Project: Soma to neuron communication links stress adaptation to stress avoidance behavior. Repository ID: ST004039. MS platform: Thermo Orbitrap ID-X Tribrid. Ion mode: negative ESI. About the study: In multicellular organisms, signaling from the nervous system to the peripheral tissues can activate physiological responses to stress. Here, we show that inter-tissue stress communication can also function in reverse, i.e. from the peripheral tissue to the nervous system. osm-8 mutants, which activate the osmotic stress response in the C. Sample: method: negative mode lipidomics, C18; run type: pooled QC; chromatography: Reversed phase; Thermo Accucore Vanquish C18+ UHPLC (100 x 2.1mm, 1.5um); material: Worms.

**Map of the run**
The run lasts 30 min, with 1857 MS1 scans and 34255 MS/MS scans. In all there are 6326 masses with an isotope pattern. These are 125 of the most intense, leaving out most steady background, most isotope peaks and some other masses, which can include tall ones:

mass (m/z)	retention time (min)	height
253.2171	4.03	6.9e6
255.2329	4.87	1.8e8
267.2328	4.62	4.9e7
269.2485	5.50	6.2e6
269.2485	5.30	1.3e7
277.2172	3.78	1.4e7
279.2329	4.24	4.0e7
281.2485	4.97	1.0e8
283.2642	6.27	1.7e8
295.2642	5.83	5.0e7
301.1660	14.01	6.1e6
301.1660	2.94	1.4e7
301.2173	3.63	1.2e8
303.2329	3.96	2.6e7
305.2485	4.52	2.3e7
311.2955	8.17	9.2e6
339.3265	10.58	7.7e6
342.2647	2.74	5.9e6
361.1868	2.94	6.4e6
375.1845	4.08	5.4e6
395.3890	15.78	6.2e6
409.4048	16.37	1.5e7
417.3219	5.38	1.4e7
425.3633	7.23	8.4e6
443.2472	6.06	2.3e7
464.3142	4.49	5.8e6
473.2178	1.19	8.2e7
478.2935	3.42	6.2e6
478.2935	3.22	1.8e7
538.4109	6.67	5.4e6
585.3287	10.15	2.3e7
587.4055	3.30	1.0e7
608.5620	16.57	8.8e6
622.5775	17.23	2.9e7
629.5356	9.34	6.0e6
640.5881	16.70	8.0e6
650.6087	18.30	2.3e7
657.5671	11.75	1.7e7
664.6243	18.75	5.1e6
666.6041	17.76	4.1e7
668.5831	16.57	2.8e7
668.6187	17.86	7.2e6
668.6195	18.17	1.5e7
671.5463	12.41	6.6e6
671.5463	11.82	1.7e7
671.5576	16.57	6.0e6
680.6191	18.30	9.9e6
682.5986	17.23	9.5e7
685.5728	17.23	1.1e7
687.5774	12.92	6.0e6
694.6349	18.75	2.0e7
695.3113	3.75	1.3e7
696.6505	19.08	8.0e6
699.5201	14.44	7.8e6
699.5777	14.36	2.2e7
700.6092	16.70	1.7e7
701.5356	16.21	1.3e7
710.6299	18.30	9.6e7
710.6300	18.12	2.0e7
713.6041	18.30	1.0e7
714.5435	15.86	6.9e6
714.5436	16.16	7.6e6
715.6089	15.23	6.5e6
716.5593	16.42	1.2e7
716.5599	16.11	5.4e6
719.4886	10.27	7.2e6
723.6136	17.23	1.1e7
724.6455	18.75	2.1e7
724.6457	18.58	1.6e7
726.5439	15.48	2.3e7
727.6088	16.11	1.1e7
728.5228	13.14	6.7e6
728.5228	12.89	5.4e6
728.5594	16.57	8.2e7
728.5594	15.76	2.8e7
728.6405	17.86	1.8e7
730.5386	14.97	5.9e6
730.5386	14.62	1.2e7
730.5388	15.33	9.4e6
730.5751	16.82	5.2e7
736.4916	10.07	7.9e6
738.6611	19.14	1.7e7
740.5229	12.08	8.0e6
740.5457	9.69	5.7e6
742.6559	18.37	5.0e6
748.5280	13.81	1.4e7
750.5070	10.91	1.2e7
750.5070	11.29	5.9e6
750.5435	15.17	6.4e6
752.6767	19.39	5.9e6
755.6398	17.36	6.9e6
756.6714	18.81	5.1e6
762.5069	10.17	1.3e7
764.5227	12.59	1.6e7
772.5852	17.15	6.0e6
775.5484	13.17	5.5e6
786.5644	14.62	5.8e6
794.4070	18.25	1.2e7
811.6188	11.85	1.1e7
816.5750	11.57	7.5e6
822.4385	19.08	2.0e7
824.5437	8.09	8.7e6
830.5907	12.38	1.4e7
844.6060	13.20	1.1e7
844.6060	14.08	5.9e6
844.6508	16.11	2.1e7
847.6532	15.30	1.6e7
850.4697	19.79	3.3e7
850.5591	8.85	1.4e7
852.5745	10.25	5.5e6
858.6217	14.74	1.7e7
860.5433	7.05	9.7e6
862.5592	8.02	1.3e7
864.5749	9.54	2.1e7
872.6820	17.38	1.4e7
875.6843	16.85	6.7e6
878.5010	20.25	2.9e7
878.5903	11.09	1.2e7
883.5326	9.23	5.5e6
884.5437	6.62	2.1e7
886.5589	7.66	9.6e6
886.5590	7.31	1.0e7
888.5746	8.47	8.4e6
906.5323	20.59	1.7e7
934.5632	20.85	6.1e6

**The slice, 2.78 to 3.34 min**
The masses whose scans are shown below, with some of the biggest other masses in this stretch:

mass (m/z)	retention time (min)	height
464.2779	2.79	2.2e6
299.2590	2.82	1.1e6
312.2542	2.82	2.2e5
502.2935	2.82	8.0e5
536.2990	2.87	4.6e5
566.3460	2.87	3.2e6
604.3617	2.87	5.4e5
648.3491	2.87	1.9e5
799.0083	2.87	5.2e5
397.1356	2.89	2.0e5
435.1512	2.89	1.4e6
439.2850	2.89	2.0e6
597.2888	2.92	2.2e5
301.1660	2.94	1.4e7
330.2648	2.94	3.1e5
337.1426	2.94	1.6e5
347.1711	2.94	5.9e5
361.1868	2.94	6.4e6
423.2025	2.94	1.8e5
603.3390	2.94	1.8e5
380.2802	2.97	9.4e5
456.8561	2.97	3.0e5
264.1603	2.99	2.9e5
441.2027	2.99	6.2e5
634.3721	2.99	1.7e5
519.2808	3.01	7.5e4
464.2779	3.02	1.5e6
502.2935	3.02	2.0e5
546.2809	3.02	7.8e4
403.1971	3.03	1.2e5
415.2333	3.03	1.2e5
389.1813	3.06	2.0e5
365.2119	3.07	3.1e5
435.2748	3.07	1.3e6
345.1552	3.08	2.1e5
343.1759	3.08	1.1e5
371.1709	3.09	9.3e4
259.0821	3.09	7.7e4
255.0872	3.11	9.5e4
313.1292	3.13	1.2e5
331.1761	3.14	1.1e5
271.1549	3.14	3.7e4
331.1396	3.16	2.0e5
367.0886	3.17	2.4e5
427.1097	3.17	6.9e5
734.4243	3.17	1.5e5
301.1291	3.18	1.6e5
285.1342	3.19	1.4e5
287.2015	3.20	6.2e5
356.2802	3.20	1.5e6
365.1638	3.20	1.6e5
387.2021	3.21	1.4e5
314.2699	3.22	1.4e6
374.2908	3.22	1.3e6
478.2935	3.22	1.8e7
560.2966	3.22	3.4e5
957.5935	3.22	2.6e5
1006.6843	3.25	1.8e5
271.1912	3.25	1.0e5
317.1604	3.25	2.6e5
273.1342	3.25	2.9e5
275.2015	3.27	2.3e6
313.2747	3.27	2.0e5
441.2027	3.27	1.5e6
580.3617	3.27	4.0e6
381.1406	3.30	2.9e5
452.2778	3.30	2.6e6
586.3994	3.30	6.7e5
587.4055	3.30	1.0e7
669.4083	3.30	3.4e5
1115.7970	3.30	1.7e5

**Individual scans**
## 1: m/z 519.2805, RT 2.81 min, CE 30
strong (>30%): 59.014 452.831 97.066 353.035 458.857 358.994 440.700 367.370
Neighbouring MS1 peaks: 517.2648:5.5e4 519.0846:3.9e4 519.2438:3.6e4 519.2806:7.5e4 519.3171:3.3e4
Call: Tentative composition C25H43O11-. This scan alone may not settle the call. Much of the strong signal is not assigned to this ion. The spectrum may be mixed.

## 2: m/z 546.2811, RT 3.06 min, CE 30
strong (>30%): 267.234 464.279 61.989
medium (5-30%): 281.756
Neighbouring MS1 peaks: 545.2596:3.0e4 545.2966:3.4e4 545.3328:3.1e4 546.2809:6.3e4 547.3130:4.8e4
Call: Composition C24H46NNaO9P-; not identified further. This ion alone may not settle the call. Confidence 0.94.
Peak formulas, by exact mass: 464.279: C22H43NO7P- loss of C2H3NaO2; 267.234: C17H31O2-

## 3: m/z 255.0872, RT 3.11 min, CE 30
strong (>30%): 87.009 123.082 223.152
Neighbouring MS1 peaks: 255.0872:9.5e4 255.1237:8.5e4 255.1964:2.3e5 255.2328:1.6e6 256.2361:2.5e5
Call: Composition C12H15O6-; not identified further. Confidence 0.98.
Peak formulas, by exact mass: 123.082: C8H11O- loss of C4H4O5; 87.009: C3H3O3- loss of C9H12O3

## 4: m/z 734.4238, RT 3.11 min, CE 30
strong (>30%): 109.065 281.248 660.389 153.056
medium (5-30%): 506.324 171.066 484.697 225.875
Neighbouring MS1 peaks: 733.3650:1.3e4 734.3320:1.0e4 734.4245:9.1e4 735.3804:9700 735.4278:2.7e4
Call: Composition C36H65NO12P-; not identified further. Confidence 0.97.
Peak formulas, by exact mass: 660.389: C33H59NO10P- loss of C3H6O2; 506.324: C25H49NO7P-; 281.248: C18H33O2-; 171.066: C8H11O4-; 153.056: C8H9O3-; 109.065: C7H9O-

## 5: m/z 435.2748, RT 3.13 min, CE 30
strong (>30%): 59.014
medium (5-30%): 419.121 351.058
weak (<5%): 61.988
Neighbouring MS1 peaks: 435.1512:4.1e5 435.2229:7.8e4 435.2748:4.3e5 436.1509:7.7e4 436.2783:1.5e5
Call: Tentative composition C25H39O6-. Confidence 0.66. The spectrum may be mixed.
Peak formulas, by exact mass: 59.014: C2H3O2-

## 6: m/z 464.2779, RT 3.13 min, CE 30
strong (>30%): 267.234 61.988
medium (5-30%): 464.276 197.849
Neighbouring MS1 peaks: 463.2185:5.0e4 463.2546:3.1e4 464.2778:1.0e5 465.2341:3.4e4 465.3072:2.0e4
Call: Tentative composition C22H43NO7P-. Confidence 0.72.
Peak formulas, by exact mass: 464.276: C22H43NO7P- precursor; 267.234: C17H31O2- loss of C5H12NO5P

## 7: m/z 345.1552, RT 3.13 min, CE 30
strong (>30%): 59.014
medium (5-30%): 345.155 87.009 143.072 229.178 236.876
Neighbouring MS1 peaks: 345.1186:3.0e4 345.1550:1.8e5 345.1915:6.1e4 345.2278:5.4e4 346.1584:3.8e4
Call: Tentative composition C16H25O8-. Confidence 0.90.
Peak formulas, by exact mass: 345.155: C16H25O8- precursor; 143.072: C7H11O3-; 87.009: C3H3O3-; 59.014: C2H3O2-

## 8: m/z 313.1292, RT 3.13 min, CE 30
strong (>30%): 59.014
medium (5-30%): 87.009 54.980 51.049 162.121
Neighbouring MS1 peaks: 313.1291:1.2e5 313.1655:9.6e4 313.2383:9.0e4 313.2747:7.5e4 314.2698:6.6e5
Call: Tentative composition C15H21O7-. Confidence 0.77. The spectrum may be mixed.
Peak formulas, by exact mass: 87.009: C3H3O3-; 59.014: C2H3O2-

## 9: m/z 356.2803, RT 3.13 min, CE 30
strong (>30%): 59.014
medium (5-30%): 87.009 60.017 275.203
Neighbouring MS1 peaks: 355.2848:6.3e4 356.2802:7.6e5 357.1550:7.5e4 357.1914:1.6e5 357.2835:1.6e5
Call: Composition C20H38NO4-; not identified further. Confidence 0.95.
Peak formulas, by exact mass: 87.009: C3H3O3-; 59.014: C2H3O2-
Chance of each structure for C20H39NO4 [M-H]-: 2-[2-(dioctylamino)-2-oxoethoxy]acetic acid, CCCCCCCCN(CCCCCCCC)C(=O)COCC(=O)O 10%; none of these 90%

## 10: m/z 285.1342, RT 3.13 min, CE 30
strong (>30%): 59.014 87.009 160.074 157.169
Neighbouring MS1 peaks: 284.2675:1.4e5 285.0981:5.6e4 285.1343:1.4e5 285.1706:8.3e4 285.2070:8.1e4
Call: Composition C14H21O6-; not identified further. Confidence 0.90.
Peak formulas, by exact mass: 87.009: C3H3O3- loss of C11H18O3; 59.014: C2H3O2-

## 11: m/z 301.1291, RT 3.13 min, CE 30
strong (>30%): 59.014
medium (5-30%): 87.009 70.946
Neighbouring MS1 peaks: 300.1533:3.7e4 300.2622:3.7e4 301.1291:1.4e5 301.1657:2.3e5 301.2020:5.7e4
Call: Composition C14H21O7-; not identified further. Confidence 0.92.
Peak formulas, by exact mass: 87.009: C3H3O3-; 59.014: C2H3O2-

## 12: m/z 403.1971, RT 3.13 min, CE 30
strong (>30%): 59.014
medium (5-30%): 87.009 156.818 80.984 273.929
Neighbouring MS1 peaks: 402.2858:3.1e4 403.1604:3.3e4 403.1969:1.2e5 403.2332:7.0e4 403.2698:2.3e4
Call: Tentative composition C19H31O9-. Confidence 0.64. The spectrum may be mixed.
Peak formulas, by exact mass: 87.009: C3H3O3-; 59.014: C2H3O2-

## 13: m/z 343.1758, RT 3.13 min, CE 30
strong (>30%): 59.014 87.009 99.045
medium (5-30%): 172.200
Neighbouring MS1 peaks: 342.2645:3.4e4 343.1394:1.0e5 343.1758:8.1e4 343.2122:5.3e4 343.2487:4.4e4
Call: Composition C17H27O7-; not identified further. Confidence 0.99.
Peak formulas, by exact mass: 99.045: C5H7O2-; 87.009: C3H3O3-; 59.014: C2H3O2-

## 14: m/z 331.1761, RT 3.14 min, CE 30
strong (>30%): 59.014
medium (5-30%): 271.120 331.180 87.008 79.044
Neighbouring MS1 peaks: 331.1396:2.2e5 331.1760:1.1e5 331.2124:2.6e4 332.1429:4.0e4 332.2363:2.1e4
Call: Composition C16H27O7-; not identified further. Confidence 0.98.
Peak formulas, by exact mass: 331.180: C16H27O7- precursor; 271.120: C13H19O6- loss of C3H8O; 87.008: C3H3O3-; 59.014: C2H3O2-

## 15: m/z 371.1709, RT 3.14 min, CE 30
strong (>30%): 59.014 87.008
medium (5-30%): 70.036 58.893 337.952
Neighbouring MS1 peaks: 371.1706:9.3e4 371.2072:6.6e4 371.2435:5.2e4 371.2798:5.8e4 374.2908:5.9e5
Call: Tentative composition C18H27O8-. Confidence 0.87. The spectrum may be mixed.
Peak formulas, by exact mass: 87.008: C3H3O3-; 59.014: C2H3O2-

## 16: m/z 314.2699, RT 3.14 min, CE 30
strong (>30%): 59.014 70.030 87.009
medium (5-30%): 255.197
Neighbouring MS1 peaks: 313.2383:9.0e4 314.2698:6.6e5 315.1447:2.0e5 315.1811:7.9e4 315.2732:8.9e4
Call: Composition C18H36NO3-; not identified further. This ion alone may not settle the call. Confidence 0.97.
Peak formulas, by exact mass: 255.197: C15H27O3- loss of C3H9N; 87.009: C3H3O3-; 70.030: C3H4NO-; 59.014: C2H3O2-

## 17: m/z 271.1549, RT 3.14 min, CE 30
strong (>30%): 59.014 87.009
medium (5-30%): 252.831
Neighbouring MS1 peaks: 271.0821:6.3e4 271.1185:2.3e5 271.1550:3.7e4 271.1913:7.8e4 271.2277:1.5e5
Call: Composition C14H23O5-; not identified further. Confidence 0.94.
Peak formulas, by exact mass: 87.009: C3H3O3- loss of C11H20O2; 59.014: C2H3O2-

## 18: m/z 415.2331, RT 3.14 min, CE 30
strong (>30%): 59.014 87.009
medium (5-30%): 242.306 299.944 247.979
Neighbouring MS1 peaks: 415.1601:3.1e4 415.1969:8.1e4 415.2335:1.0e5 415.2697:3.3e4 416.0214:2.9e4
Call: Composition C21H35O8-; not identified further. Confidence 0.91.
Peak formulas, by exact mass: 87.009: C3H3O3-; 59.014: C2H3O2-

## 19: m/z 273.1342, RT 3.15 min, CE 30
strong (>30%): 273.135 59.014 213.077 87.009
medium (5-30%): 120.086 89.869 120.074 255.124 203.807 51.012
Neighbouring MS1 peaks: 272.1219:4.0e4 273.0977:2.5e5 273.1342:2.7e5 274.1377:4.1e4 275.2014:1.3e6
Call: Composition C13H21O6-; not identified further. Confidence 0.99.
Peak formulas, by exact mass: 273.135: C13H21O6- precursor; 255.124: C13H19O5- loss of H2O; 213.077: C10H13O5- loss of C3H8O; 87.009: C3H3O3- loss of C10H18O3; 59.014: C2H3O2-

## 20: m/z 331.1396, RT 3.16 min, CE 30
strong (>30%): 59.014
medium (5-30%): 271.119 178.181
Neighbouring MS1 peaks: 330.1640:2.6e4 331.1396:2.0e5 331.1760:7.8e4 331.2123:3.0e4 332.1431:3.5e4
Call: Composition C15H23O8-; not identified further. Confidence 0.96.
Peak formulas, by exact mass: 271.119: C13H19O6- loss of C2H4O2; 59.014: C2H3O2-

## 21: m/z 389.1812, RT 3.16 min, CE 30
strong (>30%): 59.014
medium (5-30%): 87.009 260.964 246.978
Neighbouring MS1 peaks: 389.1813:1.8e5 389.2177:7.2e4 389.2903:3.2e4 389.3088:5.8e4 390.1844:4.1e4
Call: Composition C18H29O9-; not identified further. Confidence 0.96.
Peak formulas, by exact mass: 87.009: C3H3O3-; 59.014: C2H3O2-

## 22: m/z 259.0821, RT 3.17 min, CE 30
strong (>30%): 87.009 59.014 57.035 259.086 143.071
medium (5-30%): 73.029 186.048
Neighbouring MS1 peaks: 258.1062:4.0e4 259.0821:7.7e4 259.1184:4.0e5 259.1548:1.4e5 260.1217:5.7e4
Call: Composition C11H15O7-; not identified further. Confidence 0.99.
Peak formulas, by exact mass: 143.071: C7H11O3- loss of C4H4O4; 87.009: C3H3O3- loss of C8H12O4; 73.029: C3H5O2- loss of C8H10O5; 59.014: C2H3O2-; 57.035: C3H5O-

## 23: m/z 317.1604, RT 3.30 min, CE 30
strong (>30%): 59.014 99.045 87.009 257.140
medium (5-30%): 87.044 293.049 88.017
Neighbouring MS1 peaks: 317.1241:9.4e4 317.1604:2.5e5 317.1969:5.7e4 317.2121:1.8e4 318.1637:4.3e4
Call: Composition C15H25O7-; not identified further. Confidence 0.98.
Peak formulas, by exact mass: 257.140: C13H21O5- loss of C2H4O2; 99.045: C5H7O2-; 87.009: C3H3O3-; 59.014: C2H3O2-

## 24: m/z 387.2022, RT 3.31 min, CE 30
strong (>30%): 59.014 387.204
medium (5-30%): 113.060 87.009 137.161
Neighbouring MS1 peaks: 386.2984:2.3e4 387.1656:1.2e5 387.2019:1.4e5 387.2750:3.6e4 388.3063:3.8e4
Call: Composition C19H31O8-; not identified further. Confidence 0.90.
Peak formulas, by exact mass: 387.204: C19H31O8- precursor; 113.060: C6H9O2-; 87.009: C3H3O3-; 59.014: C2H3O2-

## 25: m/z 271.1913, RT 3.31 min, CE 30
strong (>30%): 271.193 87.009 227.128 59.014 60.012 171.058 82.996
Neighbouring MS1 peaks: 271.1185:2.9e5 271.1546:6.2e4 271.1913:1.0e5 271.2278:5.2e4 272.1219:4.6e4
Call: Composition C15H27O4-; not identified further. Confidence 1.00.
Peak formulas, by exact mass: 271.193: C15H27O4- precursor; 227.128: C12H19O4- loss of C3H8; 87.009: C3H3O3- loss of C12H24O; 59.014: C2H3O2-

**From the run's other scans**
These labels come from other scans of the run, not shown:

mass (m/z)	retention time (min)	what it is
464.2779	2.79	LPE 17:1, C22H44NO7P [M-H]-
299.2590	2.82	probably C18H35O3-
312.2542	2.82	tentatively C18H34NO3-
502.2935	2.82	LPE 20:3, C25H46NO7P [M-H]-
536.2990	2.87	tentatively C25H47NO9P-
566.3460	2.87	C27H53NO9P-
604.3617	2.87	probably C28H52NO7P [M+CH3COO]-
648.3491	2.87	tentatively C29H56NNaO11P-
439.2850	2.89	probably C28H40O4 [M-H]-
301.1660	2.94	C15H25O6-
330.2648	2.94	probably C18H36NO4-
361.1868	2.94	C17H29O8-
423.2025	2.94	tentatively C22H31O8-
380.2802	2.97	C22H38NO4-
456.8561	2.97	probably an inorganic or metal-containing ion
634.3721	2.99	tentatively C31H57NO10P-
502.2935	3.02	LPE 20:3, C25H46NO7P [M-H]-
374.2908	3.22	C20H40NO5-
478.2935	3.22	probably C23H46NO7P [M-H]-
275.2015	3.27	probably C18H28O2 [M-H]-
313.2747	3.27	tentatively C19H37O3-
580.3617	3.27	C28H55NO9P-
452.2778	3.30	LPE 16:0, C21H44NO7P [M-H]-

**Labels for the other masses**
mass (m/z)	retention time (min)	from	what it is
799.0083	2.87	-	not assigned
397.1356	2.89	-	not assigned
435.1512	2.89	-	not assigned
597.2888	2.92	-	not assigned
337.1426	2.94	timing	probably [M+Cl]- of the molecule that gives 301.1660 (C15H26O6)
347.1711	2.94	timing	probably [M+HCOO]- of the molecule that gives 301.1660 (C15H26O6)
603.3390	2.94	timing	probably [2M-H]- of the molecule that gives 301.1660 (C15H26O6)
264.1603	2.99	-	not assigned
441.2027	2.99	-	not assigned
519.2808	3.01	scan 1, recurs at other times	tentatively C25H43O11- (the spectrum may be mixed) (perhaps background, or a peak's tail)
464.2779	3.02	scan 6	tentatively C22H43NO7P-
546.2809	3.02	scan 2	probably C24H46NNaO9P-
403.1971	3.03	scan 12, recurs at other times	tentatively C19H31O9- (the spectrum may be mixed) (perhaps background, or a peak's tail)
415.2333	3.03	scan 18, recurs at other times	C21H35O8- (perhaps background, or a peak's tail)
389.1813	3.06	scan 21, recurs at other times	C18H29O9- (perhaps background, or a peak's tail)
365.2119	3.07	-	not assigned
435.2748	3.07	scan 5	tentatively C25H39O6- (the spectrum may be mixed)
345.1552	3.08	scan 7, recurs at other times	tentatively C16H25O8- (perhaps background, or a peak's tail)
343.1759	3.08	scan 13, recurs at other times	C17H27O7- (perhaps background, or a peak's tail)
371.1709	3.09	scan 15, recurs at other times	tentatively C18H27O8- (the spectrum may be mixed) (perhaps background, or a peak's tail)
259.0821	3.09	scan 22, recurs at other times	C11H15O7- (perhaps background, or a peak's tail)
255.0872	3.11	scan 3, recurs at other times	C12H15O6- (perhaps background, or a peak's tail)
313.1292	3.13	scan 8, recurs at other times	tentatively C15H21O7- (the spectrum may be mixed) (perhaps background, or a peak's tail)
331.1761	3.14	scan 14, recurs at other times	C16H27O7- (perhaps background, or a peak's tail)
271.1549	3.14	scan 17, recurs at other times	C14H23O5- (perhaps background, or a peak's tail)
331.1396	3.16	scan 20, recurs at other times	C15H23O8- (perhaps background, or a peak's tail)
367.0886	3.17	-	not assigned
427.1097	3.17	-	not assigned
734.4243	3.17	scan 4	C36H65NO12P-
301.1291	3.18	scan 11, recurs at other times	C14H21O7- (perhaps background, or a peak's tail)
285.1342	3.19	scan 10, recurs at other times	C14H21O6- (perhaps background, or a peak's tail)
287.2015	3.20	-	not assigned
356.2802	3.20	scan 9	C20H38NO4-
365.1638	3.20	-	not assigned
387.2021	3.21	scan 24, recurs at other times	C19H31O8- (perhaps background, or a peak's tail)
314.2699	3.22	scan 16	probably C18H36NO3-
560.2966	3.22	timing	probably [M-H+CH3COONa]- of the molecule that gives 478.2935 (C23H46NO7P)
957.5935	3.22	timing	probably [2M-H]- of the molecule that gives 478.2935 (C23H46NO7P)
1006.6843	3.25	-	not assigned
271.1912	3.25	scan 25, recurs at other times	C15H27O4- (perhaps background, or a peak's tail)
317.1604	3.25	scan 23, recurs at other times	C15H25O7- (perhaps background, or a peak's tail)
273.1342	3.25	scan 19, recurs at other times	C13H21O6- (perhaps background, or a peak's tail)
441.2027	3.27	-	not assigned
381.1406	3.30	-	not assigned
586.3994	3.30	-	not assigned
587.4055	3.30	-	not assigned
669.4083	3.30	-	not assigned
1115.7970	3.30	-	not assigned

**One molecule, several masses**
- At 2.94 min, 4 masses probably come from one molecule, C15H26O6: 301.1660 [M-H]-, 347.1711 [M+HCOO]-, 337.1426 [M+Cl]- and 603.3390 [2M-H]-.
- At 3.22 min, 3 masses probably come from one molecule, C23H46NO7P: 478.2935 [M-H]-, 560.2966 [M-H+CH3COONa]- and 957.5935 [2M-H]-.